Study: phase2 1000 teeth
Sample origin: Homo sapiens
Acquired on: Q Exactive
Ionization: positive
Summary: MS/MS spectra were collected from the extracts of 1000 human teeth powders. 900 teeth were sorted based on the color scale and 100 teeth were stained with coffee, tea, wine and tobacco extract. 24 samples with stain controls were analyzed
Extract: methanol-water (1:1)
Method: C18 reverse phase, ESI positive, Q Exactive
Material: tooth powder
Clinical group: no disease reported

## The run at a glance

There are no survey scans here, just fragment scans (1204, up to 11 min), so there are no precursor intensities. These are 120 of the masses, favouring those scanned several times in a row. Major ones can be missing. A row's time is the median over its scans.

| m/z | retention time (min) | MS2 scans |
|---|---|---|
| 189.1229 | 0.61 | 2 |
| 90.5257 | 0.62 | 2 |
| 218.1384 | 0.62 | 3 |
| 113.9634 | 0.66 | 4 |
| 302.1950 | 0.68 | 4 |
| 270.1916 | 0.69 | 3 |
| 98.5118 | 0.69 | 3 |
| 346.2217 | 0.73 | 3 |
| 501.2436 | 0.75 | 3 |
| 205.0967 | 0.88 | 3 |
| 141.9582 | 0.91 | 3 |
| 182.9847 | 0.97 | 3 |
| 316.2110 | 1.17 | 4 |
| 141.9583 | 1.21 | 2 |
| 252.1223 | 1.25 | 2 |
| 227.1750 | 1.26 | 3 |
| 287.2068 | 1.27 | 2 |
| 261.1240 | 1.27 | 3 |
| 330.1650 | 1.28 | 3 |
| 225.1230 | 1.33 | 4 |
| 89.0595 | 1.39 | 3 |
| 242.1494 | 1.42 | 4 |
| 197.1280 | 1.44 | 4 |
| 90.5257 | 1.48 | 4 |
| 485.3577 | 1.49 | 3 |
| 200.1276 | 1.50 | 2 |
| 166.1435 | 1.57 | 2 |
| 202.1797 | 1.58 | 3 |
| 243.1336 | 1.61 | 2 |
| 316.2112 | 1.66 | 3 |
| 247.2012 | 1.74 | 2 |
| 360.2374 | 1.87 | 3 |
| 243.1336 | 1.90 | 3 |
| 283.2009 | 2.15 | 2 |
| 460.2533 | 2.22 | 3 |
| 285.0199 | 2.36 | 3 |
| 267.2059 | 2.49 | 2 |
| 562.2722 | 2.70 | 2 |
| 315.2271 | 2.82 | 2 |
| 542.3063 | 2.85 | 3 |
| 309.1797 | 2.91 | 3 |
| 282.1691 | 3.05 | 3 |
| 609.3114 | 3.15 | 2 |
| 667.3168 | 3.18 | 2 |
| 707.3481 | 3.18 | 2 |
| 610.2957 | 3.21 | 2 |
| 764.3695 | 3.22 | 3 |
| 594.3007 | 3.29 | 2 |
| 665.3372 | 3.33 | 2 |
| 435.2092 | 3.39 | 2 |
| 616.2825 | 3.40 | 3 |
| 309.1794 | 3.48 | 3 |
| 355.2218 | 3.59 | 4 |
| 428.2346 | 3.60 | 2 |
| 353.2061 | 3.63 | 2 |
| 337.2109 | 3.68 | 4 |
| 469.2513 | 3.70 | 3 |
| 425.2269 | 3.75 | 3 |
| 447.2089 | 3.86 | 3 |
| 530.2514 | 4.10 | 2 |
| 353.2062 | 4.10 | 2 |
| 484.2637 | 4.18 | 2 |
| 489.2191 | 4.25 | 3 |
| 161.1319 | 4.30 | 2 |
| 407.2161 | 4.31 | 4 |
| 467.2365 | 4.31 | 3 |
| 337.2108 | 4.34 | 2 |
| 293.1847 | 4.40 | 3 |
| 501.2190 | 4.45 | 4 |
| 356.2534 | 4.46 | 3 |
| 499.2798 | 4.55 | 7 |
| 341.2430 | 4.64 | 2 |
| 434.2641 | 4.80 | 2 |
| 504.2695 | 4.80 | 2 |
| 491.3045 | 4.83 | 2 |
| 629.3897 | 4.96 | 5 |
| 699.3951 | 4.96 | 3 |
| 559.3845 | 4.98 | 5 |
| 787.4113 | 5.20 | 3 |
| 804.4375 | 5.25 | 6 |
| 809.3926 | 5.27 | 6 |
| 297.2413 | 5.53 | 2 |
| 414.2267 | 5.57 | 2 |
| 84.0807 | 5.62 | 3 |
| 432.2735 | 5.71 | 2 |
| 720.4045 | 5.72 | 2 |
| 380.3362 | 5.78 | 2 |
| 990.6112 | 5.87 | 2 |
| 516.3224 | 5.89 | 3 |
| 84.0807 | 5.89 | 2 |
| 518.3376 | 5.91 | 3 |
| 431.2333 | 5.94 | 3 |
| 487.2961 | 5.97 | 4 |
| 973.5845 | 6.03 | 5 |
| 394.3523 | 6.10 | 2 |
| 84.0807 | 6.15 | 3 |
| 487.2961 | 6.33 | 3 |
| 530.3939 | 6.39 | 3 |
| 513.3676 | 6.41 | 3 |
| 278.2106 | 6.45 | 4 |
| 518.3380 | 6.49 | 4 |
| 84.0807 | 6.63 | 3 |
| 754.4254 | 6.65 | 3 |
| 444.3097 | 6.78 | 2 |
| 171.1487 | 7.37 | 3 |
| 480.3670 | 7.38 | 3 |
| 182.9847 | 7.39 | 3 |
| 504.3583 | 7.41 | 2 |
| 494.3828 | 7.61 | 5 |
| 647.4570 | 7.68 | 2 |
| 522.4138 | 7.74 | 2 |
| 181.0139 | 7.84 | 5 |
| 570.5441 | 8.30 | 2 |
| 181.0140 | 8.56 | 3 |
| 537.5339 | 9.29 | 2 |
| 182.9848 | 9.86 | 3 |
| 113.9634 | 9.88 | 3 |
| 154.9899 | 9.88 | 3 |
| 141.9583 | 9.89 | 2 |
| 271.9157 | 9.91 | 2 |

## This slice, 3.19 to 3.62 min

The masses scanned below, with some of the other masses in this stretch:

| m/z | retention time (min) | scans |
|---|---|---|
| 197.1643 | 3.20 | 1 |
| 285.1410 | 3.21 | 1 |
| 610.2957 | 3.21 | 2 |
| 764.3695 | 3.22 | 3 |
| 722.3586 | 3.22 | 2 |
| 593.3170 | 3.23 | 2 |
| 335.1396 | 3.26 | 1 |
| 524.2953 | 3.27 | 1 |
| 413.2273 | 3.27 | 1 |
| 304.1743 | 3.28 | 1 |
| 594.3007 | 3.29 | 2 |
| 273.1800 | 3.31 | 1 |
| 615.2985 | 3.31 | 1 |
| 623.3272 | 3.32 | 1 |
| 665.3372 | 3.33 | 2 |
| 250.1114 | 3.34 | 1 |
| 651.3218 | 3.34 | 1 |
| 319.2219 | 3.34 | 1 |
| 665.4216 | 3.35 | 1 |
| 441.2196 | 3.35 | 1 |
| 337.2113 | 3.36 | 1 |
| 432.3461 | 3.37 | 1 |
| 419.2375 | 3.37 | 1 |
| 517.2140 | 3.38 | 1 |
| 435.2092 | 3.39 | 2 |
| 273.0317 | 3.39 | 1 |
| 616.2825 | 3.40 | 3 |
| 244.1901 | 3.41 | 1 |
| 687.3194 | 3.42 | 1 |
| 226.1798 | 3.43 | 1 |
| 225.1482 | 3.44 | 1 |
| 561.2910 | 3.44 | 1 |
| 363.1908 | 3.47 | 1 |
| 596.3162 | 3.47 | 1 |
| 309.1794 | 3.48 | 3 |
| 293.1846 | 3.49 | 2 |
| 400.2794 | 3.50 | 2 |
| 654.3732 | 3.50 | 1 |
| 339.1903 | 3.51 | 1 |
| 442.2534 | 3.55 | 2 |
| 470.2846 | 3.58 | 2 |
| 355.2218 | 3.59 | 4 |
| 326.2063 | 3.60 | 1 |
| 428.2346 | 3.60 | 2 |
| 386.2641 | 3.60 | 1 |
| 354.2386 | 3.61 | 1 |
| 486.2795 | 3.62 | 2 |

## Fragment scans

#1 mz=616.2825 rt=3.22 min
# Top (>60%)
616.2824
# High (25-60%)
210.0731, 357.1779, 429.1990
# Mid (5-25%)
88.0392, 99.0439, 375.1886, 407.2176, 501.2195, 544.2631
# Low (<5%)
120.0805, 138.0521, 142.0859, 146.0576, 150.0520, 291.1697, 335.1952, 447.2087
Ion C29H43N3NaO10+, likely [M+Na]+ of C29H43N3O10; structure open. Estimated probability 0.98. Likely class: Carboxylic acids and derivatives.
Annotated peaks: 616.2824 C29H43N3NaO10+ precursor; 501.2195 C24H34N2NaO8+ (C5H9NO2 lost); 447.2087 C21H32N2NaO7+ (C8H11NO3 lost); 429.1990 C21H30N2NaO6+ (C8H13NO4 lost); 375.1886 C18H28N2NaO5+; 357.1779 C18H26N2NaO4+; 335.1952 C18H27N2O4+; 291.1697 C16H23N2O3+; 210.0731 C8H13NNaO4+; 150.0520 C6H9NNaO2+; 146.0576 C7H9NNaO+; 142.0859 C7H12NO2+; 138.0521 C5H9NNaO2+; 120.0805 C8H10N+; 99.0439 C5H7O2+; 88.0392 C3H6NO2+

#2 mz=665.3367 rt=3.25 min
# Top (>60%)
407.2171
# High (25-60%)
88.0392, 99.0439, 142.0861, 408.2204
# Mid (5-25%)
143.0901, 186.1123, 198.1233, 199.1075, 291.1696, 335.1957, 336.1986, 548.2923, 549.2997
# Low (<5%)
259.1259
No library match. No formula scored well. By mass alone: 142.0861 C7H12NO2+, 99.0439 C5H7O2+, 88.0392 C3H6NO2+.

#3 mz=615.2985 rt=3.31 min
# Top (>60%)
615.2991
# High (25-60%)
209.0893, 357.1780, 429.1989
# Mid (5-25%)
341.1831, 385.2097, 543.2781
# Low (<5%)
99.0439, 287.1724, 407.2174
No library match. Ranked ion formulas (unconfirmed): C29H44N4NaO9+ 0.09. By mass alone: 99.0439 C5H7O2+.

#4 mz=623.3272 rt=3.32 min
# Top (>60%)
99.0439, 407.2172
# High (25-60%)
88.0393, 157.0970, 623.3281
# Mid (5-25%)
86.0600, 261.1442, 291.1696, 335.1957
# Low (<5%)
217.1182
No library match. Ranked ion formulas (unconfirmed): C30H47N4O10+ 0.12. By mass alone: 157.0970 C7H13N2O2+, 99.0439 C5H7O2+, 88.0393 C3H6NO2+, 86.0600 C4H8NO+.

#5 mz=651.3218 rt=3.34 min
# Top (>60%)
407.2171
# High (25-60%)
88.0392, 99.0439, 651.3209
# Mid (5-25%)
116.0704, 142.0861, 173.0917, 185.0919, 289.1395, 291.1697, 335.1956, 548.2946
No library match. No formula scored well. By mass alone: 173.0917 C7H13N2O3+, 142.0861 C7H12NO2+, 116.0704 C5H10NO2+, 99.0439 C5H7O2+, 88.0392 C3H6NO2+.

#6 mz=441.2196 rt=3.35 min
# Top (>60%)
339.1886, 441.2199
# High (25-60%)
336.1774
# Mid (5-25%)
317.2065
Ion C19H34N2NaO8+, likely [M+Na]+ of C19H34N2O8; structure open. Estimated probability 0.96.
Annotated peaks: 441.2199 C19H34N2NaO8+ precursor; 339.1886 C15H28N2NaO5+ (C4H6O3 lost); 336.1774 C16H27NNaO5+ (C3H7NO3 lost); 317.2065 C15H29N2O5+ (C4H5NaO3 lost)

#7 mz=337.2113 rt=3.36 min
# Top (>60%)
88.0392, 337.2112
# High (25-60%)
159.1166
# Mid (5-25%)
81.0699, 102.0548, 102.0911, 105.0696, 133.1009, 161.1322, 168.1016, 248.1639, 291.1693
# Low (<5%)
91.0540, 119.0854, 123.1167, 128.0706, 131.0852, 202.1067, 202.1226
Ion formula C18H29N2O4+; adduct and structure open. Estimated probability 0.99.
Annotated peaks: 337.2112 C18H29N2O4+ precursor; 291.1693 C16H23N2O3+ (C2H6O lost); 248.1639 C15H22NO2+ (C3H7NO2 lost); 202.1226 C13H16NO+ (C5H13NO3 lost); 202.1067 C9H16NO4+ (C9H13N lost); 168.1016 C9H14NO2+ (C9H15NO2 lost); 161.1322 C12H17+ (C6H12N2O4 lost); 159.1166 C12H15+ (C6H14N2O4 lost); 133.1009 C10H13+; 131.0852 C10H11+; 128.0706 C6H10NO2+; 123.1167 C9H15+; 119.0854 C9H11+; 105.0696 C8H9+; 102.0911 C5H12NO+; 102.0548 C4H8NO2+; 91.0540 C7H7+; 88.0392 C3H6NO2+; 81.0699 C6H9+

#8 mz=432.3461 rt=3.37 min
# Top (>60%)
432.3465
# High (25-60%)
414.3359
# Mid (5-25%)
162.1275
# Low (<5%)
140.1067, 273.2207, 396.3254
Ion C27H46NO3+, likely [M+H]+ of C27H45NO3; structure open. Estimated probability 0.95. Likely class: Steroids and steroid derivatives.
Annotated peaks: 432.3465 C27H46NO3+ precursor; 414.3359 C27H44NO2+ (H2O lost); 396.3254 C27H42NO+ (2 H2O lost); 273.2207 C19H29O+ (C8H17NO2 lost); 162.1275 C11H16N+; 140.1067 C8H14NO+

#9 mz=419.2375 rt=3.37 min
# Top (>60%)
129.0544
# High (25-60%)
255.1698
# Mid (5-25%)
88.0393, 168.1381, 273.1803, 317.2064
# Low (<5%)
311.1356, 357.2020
Comes out with scan 6, and the two masses fit one molecule, C19H34N2O8, as [M+Na]+ there and [M+H]+ here. The ion is then C19H35N2O8+.
Annotated peaks: 357.2020 C17H29N2O6+ (C2H6O2 lost); 317.2064 C15H29N2O5+ (C4H6O3 lost); 273.1803 C13H25N2O4+ (C6H10O4 lost); 255.1698 C13H23N2O3+ (C6H12O5 lost); 168.1381 C10H18NO+; 129.0544 C6H9O3+; 88.0393 C3H6NO2+

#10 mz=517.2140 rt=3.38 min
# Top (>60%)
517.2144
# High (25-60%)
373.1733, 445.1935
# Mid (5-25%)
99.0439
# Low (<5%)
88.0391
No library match. Ranked ion formulas (unconfirmed): C24H34N2NaO9+ 0.35. By mass alone: 99.0439 C5H7O2+, 88.0391 C3H6NO2+.

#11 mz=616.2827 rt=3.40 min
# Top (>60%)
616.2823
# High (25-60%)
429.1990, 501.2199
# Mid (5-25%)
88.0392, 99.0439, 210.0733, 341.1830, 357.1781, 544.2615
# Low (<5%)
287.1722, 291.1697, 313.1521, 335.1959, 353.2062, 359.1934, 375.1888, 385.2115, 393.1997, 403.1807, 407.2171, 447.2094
Ion C29H43N3NaO10+, likely [M+Na]+ of C29H43N3O10; structure open. Estimated probability 0.98. Likely class: Carboxylic acids and derivatives.
Annotated peaks: 616.2823 C29H43N3NaO10+ precursor; 544.2615 C26H39N3NaO8+ (C3H4O2 lost); 447.2094 C21H32N2NaO7+ (C8H11NO3 lost); 429.1990 C21H30N2NaO6+ (C8H13NO4 lost); 375.1888 C18H28N2NaO5+; 359.1934 C18H28N2NaO4+; 357.1781 C18H26N2NaO4+; 353.2062 C18H29N2O5+; 341.1830 C18H26N2NaO3+; 335.1959 C18H27N2O4+; 313.1521 C16H22N2NaO3+; 291.1697 C16H23N2O3+; 287.1722 C15H24N2NaO2+; 210.0733 C8H13NNaO4+; 99.0439 C5H7O2+; 88.0392 C3H6NO2+

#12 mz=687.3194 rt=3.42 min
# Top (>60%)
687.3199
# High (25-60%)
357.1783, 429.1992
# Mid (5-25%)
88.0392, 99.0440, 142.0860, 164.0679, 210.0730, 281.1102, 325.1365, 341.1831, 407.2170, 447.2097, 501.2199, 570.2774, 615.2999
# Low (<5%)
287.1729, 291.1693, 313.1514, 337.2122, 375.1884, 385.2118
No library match. No formula scored well. By mass alone: 142.0860 C7H12NO2+, 99.0440 C5H7O2+, 88.0392 C3H6NO2+.

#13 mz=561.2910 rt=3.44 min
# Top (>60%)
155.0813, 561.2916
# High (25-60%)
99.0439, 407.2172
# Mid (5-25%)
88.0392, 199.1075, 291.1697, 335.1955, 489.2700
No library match. Ranked ion formulas (unconfirmed): C28H41N4O8+ 0.09. By mass alone: 155.0813 C7H11N2O2+, 99.0439 C5H7O2+, 88.0392 C3H6NO2+.

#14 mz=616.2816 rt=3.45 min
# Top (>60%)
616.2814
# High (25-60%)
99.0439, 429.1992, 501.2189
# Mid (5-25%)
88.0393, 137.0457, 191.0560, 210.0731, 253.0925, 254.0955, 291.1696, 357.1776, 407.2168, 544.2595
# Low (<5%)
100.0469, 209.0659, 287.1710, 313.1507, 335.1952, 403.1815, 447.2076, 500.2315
Ion C29H43N3NaO10+, likely [M+Na]+ of C29H43N3O10; structure open. Estimated probability 0.94. Likely class: Carboxylic acids and derivatives.
Annotated peaks: 616.2814 C29H43N3NaO10+ precursor; 544.2595 C26H39N3NaO8+ (C3H4O2 lost); 501.2189 C24H34N2NaO8+ (C5H9NO2 lost); 447.2076 C21H32N2NaO7+ (C8H11NO3 lost); 403.1815 C19H28N2NaO6+; 357.1776 C18H26N2NaO4+; 335.1952 C18H27N2O4+; 313.1507 C16H22N2NaO3+; 291.1696 C16H23N2O3+; 254.0955 C19H12N+; 210.0731 C8H13NNaO4+; 209.0659 C7H13O7+; 99.0439 C5H7O2+; 88.0393 C3H6NO2+

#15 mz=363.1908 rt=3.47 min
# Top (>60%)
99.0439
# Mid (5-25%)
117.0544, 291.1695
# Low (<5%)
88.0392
Ion C19H27N2O5+, likely [M+H]+ of C19H26N2O5; structure open. Estimated probability 0.85.
Annotated peaks: 291.1695 C16H23N2O3+ (C3H4O2 lost); 117.0544 C5H9O3+; 99.0439 C5H7O2+; 88.0392 C3H6NO2+

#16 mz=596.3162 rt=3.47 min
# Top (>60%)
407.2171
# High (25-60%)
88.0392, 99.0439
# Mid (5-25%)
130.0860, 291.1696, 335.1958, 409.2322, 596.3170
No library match. Ranked ion formulas (unconfirmed): C29H46N3O10+ 0.35. By mass alone: 130.0860 C6H12NO2+, 99.0439 C5H7O2+, 88.0392 C3H6NO2+.

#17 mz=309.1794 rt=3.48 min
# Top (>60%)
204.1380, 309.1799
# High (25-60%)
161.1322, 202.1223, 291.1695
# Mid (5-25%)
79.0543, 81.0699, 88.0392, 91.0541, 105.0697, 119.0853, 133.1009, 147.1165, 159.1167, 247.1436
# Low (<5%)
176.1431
Precursor ion composition C16H25N2O4+; no structure assigned.
Annotated peaks: 309.1799 C16H25N2O4+ precursor; 291.1695 C16H23N2O3+ (H2O lost); 247.1436 C14H19N2O2+ (C2H6O2 lost); 204.1380 C13H18NO+ (C3H7NO3 lost); 202.1223 C13H16NO+ (C3H9NO3 lost); 176.1431 C12H18N+ (C4H7NO4 lost); 161.1322 C12H17+ (C4H8N2O4 lost); 159.1167 C12H15+ (C4H10N2O4 lost); 147.1165 C11H15+ (C5H10N2O4 lost); 133.1009 C10H13+ (C6H12N2O4 lost); 119.0853 C9H11+ (C7H14N2O4 lost); 105.0697 C8H9+; 91.0541 C7H7+; 88.0392 C3H6NO2+; 81.0699 C6H9+; 79.0543 C6H7+

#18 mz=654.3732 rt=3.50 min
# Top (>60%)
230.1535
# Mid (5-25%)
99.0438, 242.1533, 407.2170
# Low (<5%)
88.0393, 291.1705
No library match. Ranked ion formulas (unconfirmed): C34H57NO9P+ 0.24. By mass alone: 99.0438 C5H7O2+.

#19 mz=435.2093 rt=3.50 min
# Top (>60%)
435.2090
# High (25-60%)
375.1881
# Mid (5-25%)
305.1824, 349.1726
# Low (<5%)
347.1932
Ion C20H32N2NaO7+, likely [M+Na]+ of C20H32N2O7; structure open. This ion alone may not settle the call. Estimated probability 0.83.
Annotated peaks: 435.2090 C20H32N2NaO7+ precursor; 375.1881 C18H28N2NaO5+ (C2H4O2 lost); 349.1726 C16H26N2NaO5+ (C4H6O2 lost); 347.1932 C17H28N2NaO4+ (C3H4O3 lost); 305.1824 C15H26N2NaO3+ (C5H6O4 lost)

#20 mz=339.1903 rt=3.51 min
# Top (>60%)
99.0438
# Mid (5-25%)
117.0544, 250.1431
Formula only (level 4): C17H26N2O5, [M+H]+.
Annotated peaks: 250.1431 C14H20NO3+ (C3H7NO2 lost); 117.0544 C5H9O3+; 99.0438 C5H7O2+

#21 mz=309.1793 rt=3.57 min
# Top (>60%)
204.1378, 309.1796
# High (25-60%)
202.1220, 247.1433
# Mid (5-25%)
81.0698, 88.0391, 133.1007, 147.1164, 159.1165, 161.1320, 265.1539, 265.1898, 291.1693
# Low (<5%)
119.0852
Ion formula probably C16H25N2O4+. This ion alone may not settle the call. Estimated probability 0.68.
Annotated peaks: 309.1796 C16H25N2O4+ precursor; 291.1693 C16H23N2O3+ (H2O lost); 265.1898 C15H25N2O2+ (CO2 lost); 265.1539 C14H21N2O3+ (C2H4O lost); 247.1433 C14H19N2O2+ (C2H6O2 lost); 204.1378 C13H18NO+ (C3H7NO3 lost); 202.1220 C13H16NO+ (C3H9NO3 lost); 161.1320 C12H17+ (C4H8N2O4 lost); 159.1165 C12H15+ (C4H10N2O4 lost); 147.1164 C11H15+ (C5H10N2O4 lost); 133.1007 C10H13+ (C6H12N2O4 lost); 119.0852 C9H11+ (C7H14N2O4 lost); 88.0391 C3H6NO2+; 81.0698 C6H9+

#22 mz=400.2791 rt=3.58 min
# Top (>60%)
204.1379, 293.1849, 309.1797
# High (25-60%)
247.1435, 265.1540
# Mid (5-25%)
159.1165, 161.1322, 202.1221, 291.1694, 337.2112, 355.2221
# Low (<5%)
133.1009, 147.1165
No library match. No formula scored well. Precursor loses C2H7N to 355.2221. By mass alone: 161.1322 C12H17+, 159.1165 C12H15+.

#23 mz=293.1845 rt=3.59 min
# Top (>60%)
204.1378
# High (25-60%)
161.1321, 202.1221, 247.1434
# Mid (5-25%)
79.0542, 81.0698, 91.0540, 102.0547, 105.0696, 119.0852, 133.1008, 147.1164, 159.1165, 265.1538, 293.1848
Ion formula probably C16H25N2O3+. Estimated probability 0.56.
Annotated peaks: 293.1848 C16H25N2O3+ precursor; 265.1538 C14H21N2O3+ (C2H4 lost); 247.1434 C14H19N2O2+ (C2H6O lost); 204.1378 C13H18NO+ (C3H7NO2 lost); 202.1221 C13H16NO+ (C3H9NO2 lost); 161.1321 C12H17+ (C4H8N2O3 lost); 159.1165 C12H15+ (C4H10N2O3 lost); 147.1164 C11H15+ (C5H10N2O3 lost); 133.1008 C10H13+ (C6H12N2O3 lost); 119.0852 C9H11+ (C7H14N2O3 lost); 105.0696 C8H9+ (C8H16N2O3 lost); 102.0547 C4H8NO2+ (C12H17NO lost); 91.0540 C7H7+; 81.0698 C6H9+; 79.0542 C6H7+

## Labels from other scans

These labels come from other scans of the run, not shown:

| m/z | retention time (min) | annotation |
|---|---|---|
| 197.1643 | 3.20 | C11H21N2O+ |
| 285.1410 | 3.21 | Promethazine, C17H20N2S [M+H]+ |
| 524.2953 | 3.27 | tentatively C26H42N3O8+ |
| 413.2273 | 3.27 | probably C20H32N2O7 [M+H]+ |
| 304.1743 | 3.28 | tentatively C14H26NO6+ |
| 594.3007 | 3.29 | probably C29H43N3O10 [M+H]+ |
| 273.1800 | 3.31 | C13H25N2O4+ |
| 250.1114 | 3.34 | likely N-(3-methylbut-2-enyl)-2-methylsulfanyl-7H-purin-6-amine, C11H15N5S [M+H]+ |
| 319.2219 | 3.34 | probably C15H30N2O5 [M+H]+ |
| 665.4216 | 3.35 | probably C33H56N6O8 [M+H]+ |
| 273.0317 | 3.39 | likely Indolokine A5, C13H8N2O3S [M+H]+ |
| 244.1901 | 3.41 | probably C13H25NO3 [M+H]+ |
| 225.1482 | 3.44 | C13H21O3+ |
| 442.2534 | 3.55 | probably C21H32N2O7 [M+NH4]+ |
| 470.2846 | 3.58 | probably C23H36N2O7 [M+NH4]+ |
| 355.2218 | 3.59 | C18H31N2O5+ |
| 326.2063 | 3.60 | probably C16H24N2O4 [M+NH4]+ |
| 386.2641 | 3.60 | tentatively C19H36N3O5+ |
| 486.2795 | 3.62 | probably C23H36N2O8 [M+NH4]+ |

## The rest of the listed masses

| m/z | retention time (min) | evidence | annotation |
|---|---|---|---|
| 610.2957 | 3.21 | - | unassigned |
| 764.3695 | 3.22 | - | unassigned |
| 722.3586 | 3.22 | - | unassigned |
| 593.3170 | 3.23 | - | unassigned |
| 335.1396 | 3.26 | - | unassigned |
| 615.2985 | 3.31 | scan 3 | unassigned |
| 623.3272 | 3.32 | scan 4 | unassigned |
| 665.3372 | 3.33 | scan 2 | unassigned |
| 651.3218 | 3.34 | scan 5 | unassigned |
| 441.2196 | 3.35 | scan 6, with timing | probably [M+Na]+ of the molecule that gives 419.2375 (C19H34N2O8) |
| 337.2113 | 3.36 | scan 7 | C18H29N2O4+ |
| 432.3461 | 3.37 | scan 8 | probably C27H45NO3 [M+H]+ |
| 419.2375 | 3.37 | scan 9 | probably C19H34N2O8 [M+H]+ |
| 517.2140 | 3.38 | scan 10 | unassigned |
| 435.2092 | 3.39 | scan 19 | probably C20H32N2O7 [M+Na]+ |
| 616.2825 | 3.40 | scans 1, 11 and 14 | probably C29H43N3O10 [M+Na]+ |
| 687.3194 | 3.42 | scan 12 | unassigned |
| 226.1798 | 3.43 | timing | probably [M+H-H2O]+ of the molecule that gives 244.1901 (C13H25NO3) |
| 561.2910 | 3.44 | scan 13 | unassigned |
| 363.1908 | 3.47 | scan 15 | probably C19H26N2O5 [M+H]+ |
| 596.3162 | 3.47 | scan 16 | unassigned |
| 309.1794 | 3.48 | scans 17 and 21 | C16H25N2O4+ |
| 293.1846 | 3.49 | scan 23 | tentatively C16H25N2O3+ |
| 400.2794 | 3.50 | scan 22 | unassigned |
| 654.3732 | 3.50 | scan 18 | unassigned |
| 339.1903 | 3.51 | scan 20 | probably C17H26N2O5 [M+H]+ |
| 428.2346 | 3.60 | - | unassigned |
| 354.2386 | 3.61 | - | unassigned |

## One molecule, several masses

- At 3.37 min, 2 masses probably come from one molecule, C19H34N2O8: 419.2375 [M+H]+ and 441.2196 [M+Na]+.
- At 3.41 min, 2 masses probably come from one molecule, C13H25NO3: 244.1901 [M+H]+ and 226.1798 [M+H-H2O]+.